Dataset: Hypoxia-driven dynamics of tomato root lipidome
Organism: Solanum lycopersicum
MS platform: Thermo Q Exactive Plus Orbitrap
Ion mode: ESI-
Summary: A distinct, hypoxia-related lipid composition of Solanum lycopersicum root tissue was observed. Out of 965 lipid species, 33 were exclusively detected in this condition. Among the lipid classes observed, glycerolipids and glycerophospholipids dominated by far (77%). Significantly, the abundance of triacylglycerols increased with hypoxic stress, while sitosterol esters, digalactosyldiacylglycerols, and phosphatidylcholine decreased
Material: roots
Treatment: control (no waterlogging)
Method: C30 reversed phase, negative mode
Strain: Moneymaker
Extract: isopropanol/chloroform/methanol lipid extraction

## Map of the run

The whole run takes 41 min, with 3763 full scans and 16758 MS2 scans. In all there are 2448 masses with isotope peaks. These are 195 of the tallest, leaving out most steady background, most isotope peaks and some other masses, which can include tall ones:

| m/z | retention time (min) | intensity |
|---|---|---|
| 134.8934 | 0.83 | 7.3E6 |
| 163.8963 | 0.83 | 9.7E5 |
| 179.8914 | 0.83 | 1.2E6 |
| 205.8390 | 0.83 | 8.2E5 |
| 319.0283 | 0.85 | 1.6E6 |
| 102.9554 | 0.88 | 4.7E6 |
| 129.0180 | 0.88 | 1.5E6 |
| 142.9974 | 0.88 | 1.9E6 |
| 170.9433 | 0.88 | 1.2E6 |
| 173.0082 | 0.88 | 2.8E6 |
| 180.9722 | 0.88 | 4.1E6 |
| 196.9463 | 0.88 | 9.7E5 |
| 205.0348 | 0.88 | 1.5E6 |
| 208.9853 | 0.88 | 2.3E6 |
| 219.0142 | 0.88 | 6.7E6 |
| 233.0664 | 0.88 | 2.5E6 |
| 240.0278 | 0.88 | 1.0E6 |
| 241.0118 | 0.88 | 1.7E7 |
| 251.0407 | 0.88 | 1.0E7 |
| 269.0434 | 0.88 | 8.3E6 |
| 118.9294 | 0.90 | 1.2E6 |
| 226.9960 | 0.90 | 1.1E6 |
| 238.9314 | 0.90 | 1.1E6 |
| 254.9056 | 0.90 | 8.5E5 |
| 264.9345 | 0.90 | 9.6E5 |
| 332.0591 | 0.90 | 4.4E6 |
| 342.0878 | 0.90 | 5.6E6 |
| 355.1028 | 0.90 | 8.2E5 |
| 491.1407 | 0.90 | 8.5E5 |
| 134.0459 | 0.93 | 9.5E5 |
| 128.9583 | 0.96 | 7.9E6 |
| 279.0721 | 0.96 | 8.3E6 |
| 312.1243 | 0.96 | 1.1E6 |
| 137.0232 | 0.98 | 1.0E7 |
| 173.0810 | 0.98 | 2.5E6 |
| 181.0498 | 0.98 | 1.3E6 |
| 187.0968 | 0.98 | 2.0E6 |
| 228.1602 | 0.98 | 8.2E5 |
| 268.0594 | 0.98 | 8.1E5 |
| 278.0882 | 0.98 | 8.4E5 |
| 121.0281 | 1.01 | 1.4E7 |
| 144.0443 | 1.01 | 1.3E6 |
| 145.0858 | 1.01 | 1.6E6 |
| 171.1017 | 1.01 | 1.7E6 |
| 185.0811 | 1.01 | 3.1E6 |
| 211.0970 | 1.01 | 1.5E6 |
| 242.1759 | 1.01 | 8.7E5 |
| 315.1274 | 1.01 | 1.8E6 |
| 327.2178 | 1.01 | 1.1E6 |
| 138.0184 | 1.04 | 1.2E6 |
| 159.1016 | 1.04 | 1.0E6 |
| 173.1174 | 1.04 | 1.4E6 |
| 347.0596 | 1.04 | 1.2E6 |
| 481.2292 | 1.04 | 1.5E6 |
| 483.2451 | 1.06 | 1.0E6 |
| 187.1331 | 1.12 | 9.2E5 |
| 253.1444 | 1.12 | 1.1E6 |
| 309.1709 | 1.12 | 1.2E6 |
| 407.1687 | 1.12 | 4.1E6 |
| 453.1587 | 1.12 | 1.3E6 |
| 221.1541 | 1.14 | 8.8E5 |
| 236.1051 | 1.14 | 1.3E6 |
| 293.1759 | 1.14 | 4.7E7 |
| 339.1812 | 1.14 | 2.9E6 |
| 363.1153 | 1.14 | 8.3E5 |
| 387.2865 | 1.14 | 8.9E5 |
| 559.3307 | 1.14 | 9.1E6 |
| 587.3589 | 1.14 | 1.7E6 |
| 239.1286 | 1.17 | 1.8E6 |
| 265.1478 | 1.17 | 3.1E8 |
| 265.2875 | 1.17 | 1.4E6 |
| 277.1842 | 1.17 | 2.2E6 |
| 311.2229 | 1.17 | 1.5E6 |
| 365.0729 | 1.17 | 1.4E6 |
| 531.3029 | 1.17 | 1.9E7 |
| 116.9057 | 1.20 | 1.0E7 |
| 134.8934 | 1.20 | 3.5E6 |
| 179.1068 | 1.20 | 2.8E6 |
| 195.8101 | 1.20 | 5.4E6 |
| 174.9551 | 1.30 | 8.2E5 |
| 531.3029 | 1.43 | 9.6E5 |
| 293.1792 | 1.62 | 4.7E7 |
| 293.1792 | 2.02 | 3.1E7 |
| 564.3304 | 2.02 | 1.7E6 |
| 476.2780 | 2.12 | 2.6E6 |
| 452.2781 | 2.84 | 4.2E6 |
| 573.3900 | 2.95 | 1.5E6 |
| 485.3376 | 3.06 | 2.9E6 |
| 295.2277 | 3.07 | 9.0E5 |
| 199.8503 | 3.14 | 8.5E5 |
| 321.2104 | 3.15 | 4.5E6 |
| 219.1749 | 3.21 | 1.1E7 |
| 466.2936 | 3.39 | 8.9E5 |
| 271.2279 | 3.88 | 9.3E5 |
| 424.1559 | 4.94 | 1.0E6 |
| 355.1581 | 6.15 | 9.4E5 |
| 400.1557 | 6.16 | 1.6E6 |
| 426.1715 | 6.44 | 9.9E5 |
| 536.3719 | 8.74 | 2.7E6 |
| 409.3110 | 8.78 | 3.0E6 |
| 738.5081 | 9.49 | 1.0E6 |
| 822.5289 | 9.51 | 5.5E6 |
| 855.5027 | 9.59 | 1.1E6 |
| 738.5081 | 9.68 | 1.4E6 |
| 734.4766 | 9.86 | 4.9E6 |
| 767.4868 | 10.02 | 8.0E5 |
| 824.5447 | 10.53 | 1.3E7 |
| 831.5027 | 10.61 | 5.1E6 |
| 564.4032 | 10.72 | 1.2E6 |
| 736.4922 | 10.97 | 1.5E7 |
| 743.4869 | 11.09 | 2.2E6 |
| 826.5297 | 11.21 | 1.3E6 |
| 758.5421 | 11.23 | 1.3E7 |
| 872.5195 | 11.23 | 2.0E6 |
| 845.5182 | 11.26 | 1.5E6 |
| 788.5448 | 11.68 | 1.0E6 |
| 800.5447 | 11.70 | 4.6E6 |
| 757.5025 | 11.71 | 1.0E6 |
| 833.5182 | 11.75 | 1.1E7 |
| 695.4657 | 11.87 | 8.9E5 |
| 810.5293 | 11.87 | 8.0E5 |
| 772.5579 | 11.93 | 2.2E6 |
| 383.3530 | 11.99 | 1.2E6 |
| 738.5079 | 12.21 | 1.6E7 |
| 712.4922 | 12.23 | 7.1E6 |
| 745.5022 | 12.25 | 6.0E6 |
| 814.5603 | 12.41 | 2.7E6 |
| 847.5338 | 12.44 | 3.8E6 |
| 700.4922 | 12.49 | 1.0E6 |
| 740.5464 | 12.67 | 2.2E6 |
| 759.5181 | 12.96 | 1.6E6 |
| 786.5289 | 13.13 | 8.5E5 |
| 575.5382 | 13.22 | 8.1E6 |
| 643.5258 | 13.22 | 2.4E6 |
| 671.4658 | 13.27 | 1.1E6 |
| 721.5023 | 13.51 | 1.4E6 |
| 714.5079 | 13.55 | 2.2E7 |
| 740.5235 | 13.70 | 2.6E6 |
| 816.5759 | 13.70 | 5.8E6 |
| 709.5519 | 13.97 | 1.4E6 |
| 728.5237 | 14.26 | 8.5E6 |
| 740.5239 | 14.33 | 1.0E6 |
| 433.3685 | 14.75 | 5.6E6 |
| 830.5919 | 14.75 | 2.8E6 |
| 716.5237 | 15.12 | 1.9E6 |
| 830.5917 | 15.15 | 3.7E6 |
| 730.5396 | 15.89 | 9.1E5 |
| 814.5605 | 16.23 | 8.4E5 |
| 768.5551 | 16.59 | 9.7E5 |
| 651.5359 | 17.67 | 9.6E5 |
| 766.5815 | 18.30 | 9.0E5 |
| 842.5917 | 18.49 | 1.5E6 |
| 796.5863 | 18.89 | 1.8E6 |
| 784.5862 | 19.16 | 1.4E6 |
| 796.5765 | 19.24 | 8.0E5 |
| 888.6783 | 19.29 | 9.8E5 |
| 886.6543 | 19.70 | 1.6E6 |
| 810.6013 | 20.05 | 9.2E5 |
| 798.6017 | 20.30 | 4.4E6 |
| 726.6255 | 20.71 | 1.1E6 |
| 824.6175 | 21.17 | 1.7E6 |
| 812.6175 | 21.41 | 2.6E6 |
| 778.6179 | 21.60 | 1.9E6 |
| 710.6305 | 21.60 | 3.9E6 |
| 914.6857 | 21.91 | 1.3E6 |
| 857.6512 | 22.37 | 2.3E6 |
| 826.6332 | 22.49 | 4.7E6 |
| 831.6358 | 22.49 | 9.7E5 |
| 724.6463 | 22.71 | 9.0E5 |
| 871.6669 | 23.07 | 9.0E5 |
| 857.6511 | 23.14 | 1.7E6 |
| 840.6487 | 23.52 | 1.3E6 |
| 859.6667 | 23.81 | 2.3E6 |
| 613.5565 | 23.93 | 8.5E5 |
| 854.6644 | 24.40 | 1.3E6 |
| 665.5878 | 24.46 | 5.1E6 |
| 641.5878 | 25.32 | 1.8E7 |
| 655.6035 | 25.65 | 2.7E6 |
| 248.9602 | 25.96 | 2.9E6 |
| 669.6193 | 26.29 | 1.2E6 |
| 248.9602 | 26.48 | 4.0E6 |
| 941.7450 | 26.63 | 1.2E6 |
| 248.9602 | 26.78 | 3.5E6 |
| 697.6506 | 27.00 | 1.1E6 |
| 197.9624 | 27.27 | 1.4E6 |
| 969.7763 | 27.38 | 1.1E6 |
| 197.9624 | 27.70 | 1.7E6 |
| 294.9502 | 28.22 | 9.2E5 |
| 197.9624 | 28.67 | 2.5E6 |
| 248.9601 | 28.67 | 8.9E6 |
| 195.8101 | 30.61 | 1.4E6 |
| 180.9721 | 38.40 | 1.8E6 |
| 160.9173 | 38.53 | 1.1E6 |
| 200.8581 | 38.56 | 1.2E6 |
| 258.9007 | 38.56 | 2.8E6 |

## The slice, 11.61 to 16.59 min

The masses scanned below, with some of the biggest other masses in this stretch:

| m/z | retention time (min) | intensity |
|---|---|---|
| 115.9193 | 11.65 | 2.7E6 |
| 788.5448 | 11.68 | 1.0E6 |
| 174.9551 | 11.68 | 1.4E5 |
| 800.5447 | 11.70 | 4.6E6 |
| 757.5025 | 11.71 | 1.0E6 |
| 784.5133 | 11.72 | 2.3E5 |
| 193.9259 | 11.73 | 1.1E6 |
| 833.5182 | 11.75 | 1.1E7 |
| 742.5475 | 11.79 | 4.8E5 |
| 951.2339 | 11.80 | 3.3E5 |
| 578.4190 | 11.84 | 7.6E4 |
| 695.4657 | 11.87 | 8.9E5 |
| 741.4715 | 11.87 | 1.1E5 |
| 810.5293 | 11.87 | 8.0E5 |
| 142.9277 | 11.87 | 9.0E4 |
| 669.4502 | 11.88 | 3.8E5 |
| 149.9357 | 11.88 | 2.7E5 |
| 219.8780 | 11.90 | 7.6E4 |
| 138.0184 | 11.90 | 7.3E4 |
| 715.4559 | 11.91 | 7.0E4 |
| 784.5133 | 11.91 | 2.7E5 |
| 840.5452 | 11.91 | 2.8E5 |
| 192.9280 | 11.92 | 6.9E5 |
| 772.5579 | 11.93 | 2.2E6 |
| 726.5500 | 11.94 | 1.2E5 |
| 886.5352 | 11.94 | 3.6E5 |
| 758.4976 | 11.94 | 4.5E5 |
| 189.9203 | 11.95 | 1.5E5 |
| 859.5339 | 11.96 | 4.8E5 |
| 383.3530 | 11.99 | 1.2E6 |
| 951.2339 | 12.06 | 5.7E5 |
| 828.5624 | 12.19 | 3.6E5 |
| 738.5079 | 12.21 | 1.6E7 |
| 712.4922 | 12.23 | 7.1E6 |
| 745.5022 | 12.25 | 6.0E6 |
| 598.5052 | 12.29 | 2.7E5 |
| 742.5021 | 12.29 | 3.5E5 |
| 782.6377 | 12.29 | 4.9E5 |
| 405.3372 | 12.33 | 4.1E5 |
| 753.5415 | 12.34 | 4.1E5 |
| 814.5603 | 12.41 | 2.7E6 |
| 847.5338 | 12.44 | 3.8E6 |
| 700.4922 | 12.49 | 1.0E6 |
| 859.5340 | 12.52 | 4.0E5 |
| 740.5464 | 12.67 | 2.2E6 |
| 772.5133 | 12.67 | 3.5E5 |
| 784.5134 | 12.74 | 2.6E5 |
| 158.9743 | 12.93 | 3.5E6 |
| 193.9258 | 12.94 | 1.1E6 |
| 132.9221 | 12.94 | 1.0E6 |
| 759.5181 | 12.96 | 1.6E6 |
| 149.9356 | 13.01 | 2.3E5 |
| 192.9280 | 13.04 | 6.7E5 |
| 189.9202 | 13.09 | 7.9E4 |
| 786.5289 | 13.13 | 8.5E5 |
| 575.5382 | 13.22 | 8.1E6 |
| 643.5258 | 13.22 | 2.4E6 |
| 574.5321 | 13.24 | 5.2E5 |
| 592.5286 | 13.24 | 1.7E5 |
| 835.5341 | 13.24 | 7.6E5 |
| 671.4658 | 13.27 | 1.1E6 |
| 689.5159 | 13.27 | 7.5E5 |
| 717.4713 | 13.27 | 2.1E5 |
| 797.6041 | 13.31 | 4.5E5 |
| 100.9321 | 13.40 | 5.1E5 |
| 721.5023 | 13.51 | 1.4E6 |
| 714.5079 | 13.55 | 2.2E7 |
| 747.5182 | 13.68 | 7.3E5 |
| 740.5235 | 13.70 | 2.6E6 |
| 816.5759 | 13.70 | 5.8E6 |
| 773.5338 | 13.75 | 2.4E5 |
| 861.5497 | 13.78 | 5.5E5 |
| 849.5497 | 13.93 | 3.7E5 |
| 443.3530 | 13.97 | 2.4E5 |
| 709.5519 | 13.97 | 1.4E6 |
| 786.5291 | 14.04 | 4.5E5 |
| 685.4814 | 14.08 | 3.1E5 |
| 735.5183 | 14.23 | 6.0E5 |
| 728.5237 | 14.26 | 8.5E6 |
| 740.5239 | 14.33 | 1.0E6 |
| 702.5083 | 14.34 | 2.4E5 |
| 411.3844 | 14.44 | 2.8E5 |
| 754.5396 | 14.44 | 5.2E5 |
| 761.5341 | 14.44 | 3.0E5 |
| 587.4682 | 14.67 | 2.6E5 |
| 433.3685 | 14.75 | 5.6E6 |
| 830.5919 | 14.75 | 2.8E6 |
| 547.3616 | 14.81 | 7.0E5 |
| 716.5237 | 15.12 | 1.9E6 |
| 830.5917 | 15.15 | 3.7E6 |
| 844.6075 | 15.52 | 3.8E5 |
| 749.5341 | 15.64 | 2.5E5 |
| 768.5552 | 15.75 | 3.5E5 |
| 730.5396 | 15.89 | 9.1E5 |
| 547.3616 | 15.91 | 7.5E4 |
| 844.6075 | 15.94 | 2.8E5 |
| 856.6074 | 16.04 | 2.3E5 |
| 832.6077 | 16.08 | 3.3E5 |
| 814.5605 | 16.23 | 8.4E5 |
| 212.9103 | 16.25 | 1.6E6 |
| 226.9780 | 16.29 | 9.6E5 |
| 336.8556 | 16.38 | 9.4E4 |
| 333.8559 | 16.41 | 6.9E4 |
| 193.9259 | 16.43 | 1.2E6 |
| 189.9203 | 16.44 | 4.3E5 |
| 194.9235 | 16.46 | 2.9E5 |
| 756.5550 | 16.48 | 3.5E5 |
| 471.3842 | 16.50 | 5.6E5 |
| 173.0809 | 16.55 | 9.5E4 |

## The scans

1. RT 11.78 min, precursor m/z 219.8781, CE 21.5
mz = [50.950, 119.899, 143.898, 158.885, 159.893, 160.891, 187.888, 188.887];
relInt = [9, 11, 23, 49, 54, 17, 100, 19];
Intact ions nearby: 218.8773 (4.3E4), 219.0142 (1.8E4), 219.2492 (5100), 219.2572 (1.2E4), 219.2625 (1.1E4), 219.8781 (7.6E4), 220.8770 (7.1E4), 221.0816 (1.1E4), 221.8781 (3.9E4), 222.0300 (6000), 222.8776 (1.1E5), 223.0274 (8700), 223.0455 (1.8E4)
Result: Likely inorganic or metal-containing ion. Confidence 0.80.

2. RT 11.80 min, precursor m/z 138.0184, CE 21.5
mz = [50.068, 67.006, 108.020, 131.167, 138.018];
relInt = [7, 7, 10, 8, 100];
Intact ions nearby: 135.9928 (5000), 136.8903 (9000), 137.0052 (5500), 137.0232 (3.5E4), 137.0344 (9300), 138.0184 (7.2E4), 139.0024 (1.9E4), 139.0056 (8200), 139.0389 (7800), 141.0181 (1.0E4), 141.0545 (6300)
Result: Likely inorganic or metal-containing ion. This scan alone may not settle the call. Confidence 0.78.

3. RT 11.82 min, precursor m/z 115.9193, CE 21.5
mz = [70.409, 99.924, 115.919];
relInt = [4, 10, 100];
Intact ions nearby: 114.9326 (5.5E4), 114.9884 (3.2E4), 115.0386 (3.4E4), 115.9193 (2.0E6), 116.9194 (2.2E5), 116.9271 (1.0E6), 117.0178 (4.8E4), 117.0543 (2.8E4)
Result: Likely inorganic or metal-containing ion. This scan alone may not settle the call. Confidence 0.78.

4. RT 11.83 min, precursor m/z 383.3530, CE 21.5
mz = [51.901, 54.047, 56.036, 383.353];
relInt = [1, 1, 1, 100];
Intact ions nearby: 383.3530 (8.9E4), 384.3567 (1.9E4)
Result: Tentative composition C24H47O3-. This ion alone may not settle the call.

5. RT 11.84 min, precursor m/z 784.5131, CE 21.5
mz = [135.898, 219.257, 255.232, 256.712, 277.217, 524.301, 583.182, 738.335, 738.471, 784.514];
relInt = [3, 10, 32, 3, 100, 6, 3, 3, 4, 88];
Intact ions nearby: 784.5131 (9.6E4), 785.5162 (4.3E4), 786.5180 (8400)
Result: Likely the lipid PS 36:3 (C42H76NO10P, [M-H]-). Confidence 0.84.
Fragment ions:
- 255.232 C16H31O2-
- 277.217 C18H29O2-
- 784.514 precursor

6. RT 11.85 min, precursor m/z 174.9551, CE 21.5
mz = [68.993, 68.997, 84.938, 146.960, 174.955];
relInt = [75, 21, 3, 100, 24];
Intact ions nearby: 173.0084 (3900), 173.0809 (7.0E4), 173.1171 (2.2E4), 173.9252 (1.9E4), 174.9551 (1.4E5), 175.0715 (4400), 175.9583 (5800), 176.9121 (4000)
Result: Likely inorganic or metal-containing ion. Confidence 0.80.

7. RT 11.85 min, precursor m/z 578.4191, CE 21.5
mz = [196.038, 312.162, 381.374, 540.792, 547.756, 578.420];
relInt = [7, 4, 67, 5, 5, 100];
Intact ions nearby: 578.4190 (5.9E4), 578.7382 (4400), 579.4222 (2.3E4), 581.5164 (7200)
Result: Tentatively the lipid LPE 25:0 (C30H62NO7P, [M-H]-). Confidence 0.67.
Fragment ions:
- 196.038 C5H11NO5P-
- 381.374 C25H49O2-
- 578.420 precursor

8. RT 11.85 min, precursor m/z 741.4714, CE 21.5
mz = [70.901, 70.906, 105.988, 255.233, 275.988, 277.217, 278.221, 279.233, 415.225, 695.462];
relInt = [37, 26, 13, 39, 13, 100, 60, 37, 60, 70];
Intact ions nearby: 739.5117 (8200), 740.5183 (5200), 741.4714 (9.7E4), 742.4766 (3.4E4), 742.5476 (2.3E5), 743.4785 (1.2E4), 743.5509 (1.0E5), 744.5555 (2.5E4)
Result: Ion formula C40H70O10P-; adduct and structure open.

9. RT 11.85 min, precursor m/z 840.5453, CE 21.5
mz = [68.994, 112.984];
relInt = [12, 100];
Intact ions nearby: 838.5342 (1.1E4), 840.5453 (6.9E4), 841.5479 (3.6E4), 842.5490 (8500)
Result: Tentative composition C43H77F3NO11-. This ion alone may not settle the call.

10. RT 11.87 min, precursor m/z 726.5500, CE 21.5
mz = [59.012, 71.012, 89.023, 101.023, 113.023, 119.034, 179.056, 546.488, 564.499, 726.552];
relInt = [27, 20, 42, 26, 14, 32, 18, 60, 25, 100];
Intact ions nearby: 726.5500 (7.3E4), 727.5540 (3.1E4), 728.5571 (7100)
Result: Tentative composition C41H76NO9-.

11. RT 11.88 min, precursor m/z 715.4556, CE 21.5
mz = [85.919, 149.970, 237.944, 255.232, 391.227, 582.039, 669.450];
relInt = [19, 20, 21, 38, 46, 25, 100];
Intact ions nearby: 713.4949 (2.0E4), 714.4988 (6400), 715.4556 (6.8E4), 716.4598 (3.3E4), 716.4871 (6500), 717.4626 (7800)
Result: Ion formula C38H68O10P-; adduct and structure open. Confidence 0.99. Likely class: Glycerophospholipids.
Fragment ions:
- 255.232 C16H31O2-
- 391.227 C26H31O3-
- 669.450 C37H66O8P-

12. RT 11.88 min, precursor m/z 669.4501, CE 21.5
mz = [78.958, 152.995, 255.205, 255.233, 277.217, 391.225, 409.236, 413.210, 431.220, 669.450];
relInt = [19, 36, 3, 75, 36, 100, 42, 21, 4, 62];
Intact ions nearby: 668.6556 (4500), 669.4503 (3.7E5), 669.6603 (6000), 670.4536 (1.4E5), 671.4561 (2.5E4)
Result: Fragments are those of a phosphatidic acid. Mass fits PA 16:0_18:3, C37H67O8P, as [M-H]-.
Fragment ions:
- 255.233 C16H31O2-
- 277.217 C18H29O2-
- 391.225 C19H36O6P-
- 409.236 C19H38O7P-
- 413.210 C21H34O6P-
- 431.220 C21H36O7P-
- 669.450 precursor

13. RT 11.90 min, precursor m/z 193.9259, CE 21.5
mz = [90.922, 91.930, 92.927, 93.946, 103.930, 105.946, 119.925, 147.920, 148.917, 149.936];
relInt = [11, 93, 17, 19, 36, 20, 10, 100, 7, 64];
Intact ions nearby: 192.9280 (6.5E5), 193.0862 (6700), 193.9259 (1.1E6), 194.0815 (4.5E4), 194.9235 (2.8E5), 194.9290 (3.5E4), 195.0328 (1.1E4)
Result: Likely inorganic or metal-containing ion. Confidence 0.80.

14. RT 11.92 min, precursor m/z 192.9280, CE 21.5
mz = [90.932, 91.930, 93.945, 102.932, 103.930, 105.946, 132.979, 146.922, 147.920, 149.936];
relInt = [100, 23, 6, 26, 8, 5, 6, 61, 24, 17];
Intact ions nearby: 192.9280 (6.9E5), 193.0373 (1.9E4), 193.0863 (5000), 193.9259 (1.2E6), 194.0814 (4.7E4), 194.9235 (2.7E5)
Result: Likely inorganic or metal-containing ion. Confidence 0.80.

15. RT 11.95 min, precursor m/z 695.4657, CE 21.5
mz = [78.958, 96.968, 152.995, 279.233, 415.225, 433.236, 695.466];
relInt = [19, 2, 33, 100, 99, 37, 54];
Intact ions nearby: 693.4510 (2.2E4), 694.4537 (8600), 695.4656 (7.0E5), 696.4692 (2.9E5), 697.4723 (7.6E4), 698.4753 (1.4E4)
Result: phosphatidic acid; PA 18:2_18:2; C39H69O8P; [M-H]-. Double-bond positions are not determined.
Fragment ions:
- 279.233 C18H31O2-
- 415.225 C21H36O6P-
- 433.236 C21H38O7P-
- 695.466 precursor

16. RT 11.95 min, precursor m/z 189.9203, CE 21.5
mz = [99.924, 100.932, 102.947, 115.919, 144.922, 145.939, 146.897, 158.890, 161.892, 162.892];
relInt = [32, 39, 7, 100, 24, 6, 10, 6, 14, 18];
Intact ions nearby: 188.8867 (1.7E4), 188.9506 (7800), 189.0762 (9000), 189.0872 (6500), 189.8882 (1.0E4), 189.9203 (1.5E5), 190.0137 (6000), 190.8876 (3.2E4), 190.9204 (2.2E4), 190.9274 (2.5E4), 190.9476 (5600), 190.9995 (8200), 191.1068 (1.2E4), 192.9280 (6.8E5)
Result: Likely inorganic or metal-containing ion. Confidence 0.80.

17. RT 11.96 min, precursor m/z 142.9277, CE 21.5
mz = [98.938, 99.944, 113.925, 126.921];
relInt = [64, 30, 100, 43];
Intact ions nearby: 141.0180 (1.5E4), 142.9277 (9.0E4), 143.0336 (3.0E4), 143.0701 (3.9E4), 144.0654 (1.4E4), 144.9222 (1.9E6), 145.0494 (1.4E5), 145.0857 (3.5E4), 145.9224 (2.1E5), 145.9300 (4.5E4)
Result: Likely inorganic or metal-containing ion. Confidence 0.65.

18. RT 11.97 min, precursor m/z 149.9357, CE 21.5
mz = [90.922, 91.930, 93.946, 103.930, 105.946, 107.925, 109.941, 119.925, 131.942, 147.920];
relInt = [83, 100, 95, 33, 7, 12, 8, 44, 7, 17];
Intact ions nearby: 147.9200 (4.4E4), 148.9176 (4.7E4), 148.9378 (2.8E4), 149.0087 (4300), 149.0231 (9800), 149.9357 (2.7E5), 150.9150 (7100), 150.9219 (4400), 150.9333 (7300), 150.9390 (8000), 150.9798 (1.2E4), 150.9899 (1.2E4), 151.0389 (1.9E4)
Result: Likely inorganic or metal-containing ion. Confidence 0.80.

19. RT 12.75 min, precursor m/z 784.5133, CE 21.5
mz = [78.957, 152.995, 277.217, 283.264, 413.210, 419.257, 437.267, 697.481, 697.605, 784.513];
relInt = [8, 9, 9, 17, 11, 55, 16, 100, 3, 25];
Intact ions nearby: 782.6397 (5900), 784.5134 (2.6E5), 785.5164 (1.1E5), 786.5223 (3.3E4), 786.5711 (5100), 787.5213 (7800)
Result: Ion formula C42H75NO10P-; adduct and structure open. Confidence 1.00.
Fragment ions:
- 277.217 C18H29O2-
- 283.264 C18H35O2-
- 413.210 C21H34O6P-
- 419.257 C21H40O6P-
- 437.267 C21H42O7P-
- 697.481 C39H70O8P-
- 784.513 precursor

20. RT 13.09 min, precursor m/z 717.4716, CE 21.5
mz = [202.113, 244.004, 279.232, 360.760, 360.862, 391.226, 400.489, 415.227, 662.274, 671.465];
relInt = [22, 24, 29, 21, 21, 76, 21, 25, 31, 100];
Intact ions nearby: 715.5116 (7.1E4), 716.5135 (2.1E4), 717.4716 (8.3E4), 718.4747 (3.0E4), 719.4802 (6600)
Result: Tentative composition C38H70O10P-.

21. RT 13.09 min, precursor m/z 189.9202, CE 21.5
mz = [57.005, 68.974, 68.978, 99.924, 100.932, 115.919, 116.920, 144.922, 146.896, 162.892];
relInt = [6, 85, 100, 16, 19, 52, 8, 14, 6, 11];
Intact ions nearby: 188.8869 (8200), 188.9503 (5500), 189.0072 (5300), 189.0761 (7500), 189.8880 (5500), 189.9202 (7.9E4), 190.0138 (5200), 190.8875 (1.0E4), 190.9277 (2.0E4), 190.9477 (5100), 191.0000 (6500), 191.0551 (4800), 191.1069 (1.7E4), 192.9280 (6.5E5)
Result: Likely inorganic or metal-containing ion. Confidence 0.80.

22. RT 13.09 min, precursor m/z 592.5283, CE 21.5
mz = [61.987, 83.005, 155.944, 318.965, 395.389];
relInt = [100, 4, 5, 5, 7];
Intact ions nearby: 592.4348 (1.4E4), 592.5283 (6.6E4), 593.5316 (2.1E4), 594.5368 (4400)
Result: Likely inorganic or metal-containing ion. Confidence 0.65.

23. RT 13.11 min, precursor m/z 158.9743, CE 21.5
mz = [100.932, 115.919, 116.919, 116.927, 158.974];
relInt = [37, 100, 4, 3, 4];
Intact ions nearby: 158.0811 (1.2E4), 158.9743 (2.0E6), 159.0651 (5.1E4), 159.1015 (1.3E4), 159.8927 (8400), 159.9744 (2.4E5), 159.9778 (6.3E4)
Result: Likely inorganic or metal-containing ion. Confidence 0.80.

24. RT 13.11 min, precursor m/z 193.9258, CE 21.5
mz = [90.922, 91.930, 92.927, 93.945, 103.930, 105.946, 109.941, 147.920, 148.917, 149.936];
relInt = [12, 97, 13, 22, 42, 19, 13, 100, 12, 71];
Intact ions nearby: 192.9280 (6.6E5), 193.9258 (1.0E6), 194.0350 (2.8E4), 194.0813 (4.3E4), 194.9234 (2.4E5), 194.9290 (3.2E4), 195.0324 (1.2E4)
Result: Likely inorganic or metal-containing ion. Confidence 0.80.

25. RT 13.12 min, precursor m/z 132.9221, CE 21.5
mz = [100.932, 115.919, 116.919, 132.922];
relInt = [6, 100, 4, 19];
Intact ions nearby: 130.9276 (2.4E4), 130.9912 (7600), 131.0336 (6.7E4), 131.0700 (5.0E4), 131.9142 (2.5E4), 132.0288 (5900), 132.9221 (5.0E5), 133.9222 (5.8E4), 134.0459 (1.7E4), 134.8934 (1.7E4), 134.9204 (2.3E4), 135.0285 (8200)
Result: Likely inorganic or metal-containing ion. This scan alone may not settle the call. Confidence 0.78.

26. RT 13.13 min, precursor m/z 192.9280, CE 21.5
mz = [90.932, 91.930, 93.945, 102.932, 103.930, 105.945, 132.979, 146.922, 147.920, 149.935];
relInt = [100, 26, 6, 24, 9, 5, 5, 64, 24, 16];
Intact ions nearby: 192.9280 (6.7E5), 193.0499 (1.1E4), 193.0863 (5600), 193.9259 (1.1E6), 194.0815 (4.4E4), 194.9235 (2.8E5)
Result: Likely inorganic or metal-containing ion. Confidence 0.80.

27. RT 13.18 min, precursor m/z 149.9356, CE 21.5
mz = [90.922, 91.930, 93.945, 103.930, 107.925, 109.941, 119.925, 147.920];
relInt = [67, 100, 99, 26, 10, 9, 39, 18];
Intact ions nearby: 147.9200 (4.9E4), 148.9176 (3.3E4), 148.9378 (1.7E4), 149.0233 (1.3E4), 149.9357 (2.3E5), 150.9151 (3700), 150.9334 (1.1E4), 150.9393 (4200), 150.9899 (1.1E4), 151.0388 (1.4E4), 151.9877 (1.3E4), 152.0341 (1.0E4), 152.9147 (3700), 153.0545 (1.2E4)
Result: Likely inorganic or metal-containing ion. Confidence 0.80.

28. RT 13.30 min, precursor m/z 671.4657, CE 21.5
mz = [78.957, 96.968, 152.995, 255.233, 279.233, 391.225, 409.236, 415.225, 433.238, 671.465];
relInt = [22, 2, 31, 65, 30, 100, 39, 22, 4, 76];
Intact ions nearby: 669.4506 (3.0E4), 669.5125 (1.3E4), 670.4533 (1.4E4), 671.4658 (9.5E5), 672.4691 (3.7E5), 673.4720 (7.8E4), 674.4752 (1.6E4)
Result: phosphatidic acid; PA 16:0_18:2; C37H69O8P; [M-H]-.
Fragment ions:
- 255.233 C16H31O2-
- 279.233 C18H31O2-
- 391.225 C19H36O6P-
- 409.236 C19H38O7P-
- 415.225 C21H36O6P-
- 671.465 precursor

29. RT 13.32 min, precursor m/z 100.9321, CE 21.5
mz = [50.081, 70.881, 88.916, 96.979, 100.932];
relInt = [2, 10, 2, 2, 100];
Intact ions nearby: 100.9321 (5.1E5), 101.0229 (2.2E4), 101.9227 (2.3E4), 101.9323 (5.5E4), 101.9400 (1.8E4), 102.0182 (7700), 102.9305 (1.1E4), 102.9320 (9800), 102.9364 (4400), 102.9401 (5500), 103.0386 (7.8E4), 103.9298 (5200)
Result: Likely inorganic or metal-containing ion. Confidence 0.65.

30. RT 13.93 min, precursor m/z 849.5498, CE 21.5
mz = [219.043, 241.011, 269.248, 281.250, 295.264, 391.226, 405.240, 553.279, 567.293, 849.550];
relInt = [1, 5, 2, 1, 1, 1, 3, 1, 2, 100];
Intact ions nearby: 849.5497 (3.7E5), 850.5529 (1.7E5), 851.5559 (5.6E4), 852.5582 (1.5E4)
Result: Ion formula C44H82O13P-; adduct and structure open. Confidence 1.00. Likely class: Glycerophospholipids.
Fragment ions:
- 219.043 C8H12O5P-
- 241.011 C6H10O8P-
- 269.248 C17H33O2-
- 295.264 C19H35O2-
- 391.226 C19H36O6P-
- 405.240 C20H38O6P-
- 553.279 C25H46O11P-
- 567.293 C26H48O11P-
- 849.550 precursor

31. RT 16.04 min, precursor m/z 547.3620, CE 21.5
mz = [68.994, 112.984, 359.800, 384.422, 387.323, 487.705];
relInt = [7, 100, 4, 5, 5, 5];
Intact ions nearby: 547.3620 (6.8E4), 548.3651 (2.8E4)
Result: Tentative composition C30H50F3O5-. This ion alone may not settle the call.

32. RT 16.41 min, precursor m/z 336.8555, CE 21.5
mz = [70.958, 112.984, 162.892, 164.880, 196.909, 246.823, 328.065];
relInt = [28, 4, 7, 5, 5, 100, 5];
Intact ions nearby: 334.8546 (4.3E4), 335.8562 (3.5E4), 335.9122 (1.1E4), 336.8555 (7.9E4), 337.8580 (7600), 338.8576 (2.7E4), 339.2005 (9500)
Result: Likely inorganic or metal-containing ion. This scan alone may not settle the call. Confidence 0.78.

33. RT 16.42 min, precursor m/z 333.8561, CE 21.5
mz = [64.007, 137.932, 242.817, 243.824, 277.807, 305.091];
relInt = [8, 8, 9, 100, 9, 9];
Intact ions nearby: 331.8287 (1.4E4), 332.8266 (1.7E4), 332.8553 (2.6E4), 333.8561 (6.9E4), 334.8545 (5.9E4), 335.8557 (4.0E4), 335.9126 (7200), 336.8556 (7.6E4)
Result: Likely inorganic or metal-containing ion. Confidence 0.65.

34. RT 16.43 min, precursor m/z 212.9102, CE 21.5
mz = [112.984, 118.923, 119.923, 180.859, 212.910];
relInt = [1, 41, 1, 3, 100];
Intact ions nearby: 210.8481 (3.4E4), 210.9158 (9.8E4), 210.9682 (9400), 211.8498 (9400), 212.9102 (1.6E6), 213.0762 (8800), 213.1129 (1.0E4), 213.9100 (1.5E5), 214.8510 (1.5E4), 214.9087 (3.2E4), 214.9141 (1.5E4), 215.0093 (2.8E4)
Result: Likely inorganic or metal-containing ion. Confidence 0.80.

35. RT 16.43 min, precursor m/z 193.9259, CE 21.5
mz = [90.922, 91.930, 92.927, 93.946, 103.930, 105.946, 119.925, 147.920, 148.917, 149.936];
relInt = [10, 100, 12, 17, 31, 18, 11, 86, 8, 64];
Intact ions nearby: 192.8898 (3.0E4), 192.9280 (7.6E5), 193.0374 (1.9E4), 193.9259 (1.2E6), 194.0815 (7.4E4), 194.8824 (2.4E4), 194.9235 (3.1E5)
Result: Likely inorganic or metal-containing ion. Confidence 0.80.

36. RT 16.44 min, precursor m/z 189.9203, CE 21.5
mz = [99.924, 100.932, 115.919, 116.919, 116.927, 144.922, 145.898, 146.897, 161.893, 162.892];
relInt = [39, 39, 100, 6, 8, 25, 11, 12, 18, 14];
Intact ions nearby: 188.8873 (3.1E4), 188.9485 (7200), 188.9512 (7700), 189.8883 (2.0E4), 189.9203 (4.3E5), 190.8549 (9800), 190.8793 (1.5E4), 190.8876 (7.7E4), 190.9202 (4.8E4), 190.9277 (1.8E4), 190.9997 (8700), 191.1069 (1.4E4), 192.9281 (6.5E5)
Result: Likely inorganic or metal-containing ion. Confidence 0.80.

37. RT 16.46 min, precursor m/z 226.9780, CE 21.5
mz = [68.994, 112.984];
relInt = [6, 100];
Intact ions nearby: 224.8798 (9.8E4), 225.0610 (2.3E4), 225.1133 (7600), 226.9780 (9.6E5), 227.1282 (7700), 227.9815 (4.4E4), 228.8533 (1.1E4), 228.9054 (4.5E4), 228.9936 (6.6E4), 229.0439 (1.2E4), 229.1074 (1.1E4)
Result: Likely inorganic or metal-containing ion. This scan alone may not settle the call. Confidence 0.78.

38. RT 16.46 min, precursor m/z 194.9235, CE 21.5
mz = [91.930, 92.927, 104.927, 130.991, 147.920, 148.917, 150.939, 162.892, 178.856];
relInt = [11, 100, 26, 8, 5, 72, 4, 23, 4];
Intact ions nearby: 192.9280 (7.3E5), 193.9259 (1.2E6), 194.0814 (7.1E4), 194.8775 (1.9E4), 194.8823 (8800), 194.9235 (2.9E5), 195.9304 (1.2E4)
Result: Likely inorganic or metal-containing ion. Confidence 0.80.

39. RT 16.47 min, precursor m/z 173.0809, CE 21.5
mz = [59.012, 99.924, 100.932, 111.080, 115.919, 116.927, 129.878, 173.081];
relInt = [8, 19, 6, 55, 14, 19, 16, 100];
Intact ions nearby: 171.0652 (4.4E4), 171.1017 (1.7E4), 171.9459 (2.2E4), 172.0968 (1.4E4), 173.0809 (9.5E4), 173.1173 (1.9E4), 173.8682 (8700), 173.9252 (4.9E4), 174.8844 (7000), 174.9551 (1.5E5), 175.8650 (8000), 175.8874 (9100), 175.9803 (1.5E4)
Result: Likely inorganic or metal-containing ion. This scan alone may not settle the call. Confidence 0.78.

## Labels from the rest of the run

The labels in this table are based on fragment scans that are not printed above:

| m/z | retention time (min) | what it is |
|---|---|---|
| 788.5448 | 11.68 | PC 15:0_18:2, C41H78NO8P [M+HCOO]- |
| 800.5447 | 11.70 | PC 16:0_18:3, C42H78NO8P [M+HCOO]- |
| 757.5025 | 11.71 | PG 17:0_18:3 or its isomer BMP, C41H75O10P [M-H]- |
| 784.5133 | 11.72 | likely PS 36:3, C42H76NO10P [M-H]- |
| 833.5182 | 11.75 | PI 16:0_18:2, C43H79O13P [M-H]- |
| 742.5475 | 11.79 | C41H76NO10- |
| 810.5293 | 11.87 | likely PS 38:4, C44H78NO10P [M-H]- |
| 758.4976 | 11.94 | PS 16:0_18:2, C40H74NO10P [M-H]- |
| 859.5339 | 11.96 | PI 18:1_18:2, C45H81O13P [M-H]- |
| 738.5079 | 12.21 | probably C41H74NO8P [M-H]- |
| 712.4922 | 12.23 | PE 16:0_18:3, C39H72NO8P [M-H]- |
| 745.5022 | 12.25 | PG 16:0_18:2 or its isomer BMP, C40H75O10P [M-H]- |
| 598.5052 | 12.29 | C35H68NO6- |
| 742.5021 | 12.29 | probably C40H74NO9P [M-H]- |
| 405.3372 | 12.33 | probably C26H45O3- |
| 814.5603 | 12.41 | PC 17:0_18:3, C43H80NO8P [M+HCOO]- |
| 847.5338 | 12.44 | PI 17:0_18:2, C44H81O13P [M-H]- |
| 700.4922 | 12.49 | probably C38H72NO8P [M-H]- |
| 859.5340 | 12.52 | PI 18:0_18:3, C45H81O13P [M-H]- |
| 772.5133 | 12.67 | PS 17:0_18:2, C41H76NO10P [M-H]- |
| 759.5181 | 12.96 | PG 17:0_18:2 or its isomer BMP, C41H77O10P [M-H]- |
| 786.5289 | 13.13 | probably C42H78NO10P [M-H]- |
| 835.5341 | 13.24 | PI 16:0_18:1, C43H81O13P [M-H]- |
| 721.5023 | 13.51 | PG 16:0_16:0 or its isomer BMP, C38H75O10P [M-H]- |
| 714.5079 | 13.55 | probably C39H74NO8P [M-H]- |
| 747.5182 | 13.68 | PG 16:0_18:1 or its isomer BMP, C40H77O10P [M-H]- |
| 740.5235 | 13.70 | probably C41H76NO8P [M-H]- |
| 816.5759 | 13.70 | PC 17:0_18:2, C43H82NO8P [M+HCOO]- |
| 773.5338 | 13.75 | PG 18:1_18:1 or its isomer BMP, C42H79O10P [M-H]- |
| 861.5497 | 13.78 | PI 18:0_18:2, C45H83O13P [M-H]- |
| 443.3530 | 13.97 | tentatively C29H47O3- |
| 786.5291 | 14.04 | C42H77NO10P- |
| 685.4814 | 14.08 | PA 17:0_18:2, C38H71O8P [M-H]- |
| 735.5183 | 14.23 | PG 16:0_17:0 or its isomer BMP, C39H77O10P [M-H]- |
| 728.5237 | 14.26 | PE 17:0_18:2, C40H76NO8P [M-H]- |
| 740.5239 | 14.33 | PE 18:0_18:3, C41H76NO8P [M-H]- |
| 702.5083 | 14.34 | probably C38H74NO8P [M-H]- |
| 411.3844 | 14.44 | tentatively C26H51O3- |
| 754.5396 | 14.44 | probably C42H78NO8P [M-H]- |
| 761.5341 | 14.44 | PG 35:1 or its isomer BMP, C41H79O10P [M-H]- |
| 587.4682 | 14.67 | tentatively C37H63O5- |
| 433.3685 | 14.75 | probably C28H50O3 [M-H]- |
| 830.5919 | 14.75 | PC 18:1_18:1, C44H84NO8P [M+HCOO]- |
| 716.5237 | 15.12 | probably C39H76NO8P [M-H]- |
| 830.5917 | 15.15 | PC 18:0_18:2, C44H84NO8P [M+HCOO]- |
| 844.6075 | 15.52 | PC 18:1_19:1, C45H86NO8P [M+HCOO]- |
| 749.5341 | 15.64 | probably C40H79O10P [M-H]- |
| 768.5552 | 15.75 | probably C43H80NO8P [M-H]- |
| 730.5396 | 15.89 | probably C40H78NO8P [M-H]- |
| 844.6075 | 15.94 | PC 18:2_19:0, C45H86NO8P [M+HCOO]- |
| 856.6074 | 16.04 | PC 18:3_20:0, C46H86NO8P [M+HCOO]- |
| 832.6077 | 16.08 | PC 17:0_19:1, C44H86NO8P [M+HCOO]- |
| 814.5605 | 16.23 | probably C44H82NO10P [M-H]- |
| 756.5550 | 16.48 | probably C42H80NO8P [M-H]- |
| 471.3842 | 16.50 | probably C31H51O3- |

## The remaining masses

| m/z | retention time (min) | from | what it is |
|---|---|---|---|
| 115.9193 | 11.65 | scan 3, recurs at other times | probably an inorganic or metal-containing ion (perhaps background, or a peak's tail) |
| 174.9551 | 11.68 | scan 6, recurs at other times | probably an inorganic or metal-containing ion (perhaps background, or a peak's tail) |
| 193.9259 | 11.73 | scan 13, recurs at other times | probably an inorganic or metal-containing ion (perhaps background, or a peak's tail) |
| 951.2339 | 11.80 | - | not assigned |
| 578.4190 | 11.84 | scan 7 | tentatively LPE 25:0, C30H62NO7P [M-H]- |
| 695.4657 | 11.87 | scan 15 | PA 18:2_18:2, C39H69O8P [M-H]- |
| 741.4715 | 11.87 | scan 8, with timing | probably [M+HCOO]- of the molecule that gives 695.4657 (PA 18:2_18:2) |
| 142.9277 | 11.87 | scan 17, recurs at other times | probably an inorganic or metal-containing ion (perhaps background, or a peak's tail) |
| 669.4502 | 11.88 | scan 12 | PA 16:0_18:3, C37H67O8P [M-H]- |
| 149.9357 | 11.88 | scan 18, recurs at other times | probably an inorganic or metal-containing ion (perhaps background, or a peak's tail) |
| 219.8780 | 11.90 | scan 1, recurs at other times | probably an inorganic or metal-containing ion (perhaps background, or a peak's tail) |
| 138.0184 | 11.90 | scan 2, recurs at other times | probably an inorganic or metal-containing ion (perhaps background, or a peak's tail) |
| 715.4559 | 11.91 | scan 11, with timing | probably [M+HCOO]- of the molecule that gives 669.4502 (PA 16:0_18:3) |
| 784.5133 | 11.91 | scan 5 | likely PS 36:3, C42H76NO10P [M-H]- |
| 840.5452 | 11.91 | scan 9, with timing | probably [M+CF3COO]- of the molecule that gives 726.5500 (tentatively C41H77NO9) |
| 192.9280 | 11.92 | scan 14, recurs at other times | probably an inorganic or metal-containing ion (perhaps background, or a peak's tail) |
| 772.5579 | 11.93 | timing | probably [M+HCOO]- of the molecule that gives 726.5500 (tentatively C41H77NO9) |
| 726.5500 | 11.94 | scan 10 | tentatively C41H76NO9-, which with 772.5579 and 840.5452 fits [M-H]- of C41H77NO9 |
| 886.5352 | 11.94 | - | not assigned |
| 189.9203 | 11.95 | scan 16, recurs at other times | probably an inorganic or metal-containing ion (perhaps background, or a peak's tail) |
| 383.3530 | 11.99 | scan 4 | tentatively C24H47O3- |
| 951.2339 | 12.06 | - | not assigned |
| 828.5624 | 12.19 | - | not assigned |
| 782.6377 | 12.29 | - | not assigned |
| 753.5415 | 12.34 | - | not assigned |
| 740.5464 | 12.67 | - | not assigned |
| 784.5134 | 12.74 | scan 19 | C42H75NO10P- |
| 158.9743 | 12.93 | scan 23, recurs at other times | probably an inorganic or metal-containing ion (perhaps background, or a peak's tail) |
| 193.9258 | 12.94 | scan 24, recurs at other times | probably an inorganic or metal-containing ion (perhaps background, or a peak's tail) |
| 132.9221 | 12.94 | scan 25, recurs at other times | probably an inorganic or metal-containing ion (perhaps background, or a peak's tail) |
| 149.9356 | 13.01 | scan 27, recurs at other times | probably an inorganic or metal-containing ion (perhaps background, or a peak's tail) |
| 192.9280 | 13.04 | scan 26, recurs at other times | probably an inorganic or metal-containing ion (perhaps background, or a peak's tail) |
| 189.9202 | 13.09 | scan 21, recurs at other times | probably an inorganic or metal-containing ion (perhaps background, or a peak's tail) |
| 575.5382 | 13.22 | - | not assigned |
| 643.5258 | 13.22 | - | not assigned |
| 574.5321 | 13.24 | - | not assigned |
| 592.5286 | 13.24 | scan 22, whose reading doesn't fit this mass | not assigned |
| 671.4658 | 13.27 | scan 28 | PA 16:0_18:2, C37H69O8P [M-H]- |
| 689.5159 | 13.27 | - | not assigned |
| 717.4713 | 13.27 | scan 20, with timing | probably [M+HCOO]- of the molecule that gives 671.4658 (PA 16:0_18:2) |
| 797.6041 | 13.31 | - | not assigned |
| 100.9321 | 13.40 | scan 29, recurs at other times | probably an inorganic or metal-containing ion (perhaps background, or a peak's tail) |
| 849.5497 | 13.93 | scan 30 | C44H82O13P- |
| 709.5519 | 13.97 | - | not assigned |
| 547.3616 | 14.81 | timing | probably [M+CF3COO]- of the molecule that gives 433.3685 (C28H50O3) |
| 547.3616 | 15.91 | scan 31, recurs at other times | tentatively C30H50F3O5- (perhaps background, or a peak's tail) |
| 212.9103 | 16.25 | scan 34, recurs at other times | probably an inorganic or metal-containing ion (perhaps background, or a peak's tail) |
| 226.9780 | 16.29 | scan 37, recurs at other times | probably an inorganic or metal-containing ion (perhaps background, or a peak's tail) |
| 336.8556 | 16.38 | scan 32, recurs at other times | probably an inorganic or metal-containing ion (perhaps background, or a peak's tail) |
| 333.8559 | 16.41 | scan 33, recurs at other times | probably an inorganic or metal-containing ion (perhaps background, or a peak's tail) |
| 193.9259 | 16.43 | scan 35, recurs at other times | probably an inorganic or metal-containing ion (perhaps background, or a peak's tail) |
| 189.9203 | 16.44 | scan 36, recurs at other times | probably an inorganic or metal-containing ion (perhaps background, or a peak's tail) |
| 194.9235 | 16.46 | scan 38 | probably an inorganic or metal-containing ion |
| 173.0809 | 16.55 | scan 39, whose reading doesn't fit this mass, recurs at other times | not assigned (perhaps background, or a peak's tail) |

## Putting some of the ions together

- At 11.87 min, 2 masses probably come from one molecule, PA 18:2_18:2 (C39H69O8P): 695.4657 [M-H]- and 741.4715 [M+HCOO]-.
- At 11.88 min, 2 masses probably come from one molecule, PA 16:0_18:3 (C37H67O8P): 669.4502 [M-H]- and 715.4559 [M+HCOO]-.
- At 11.94 min, 3 masses probably come from one molecule, C41H77NO9: 726.5500 [M-H]-, 772.5579 [M+HCOO]- and 840.5452 [M+CF3COO]-.
- At 13.27 min, 2 masses probably come from one molecule, PA 16:0_18:2 (C37H69O8P): 671.4658 [M-H]- and 717.4713 [M+HCOO]-.
- At 14.75 min, 2 masses probably come from one molecule, C28H50O3: 433.3685 [M-H]- and 547.3616 [M+CF3COO]-.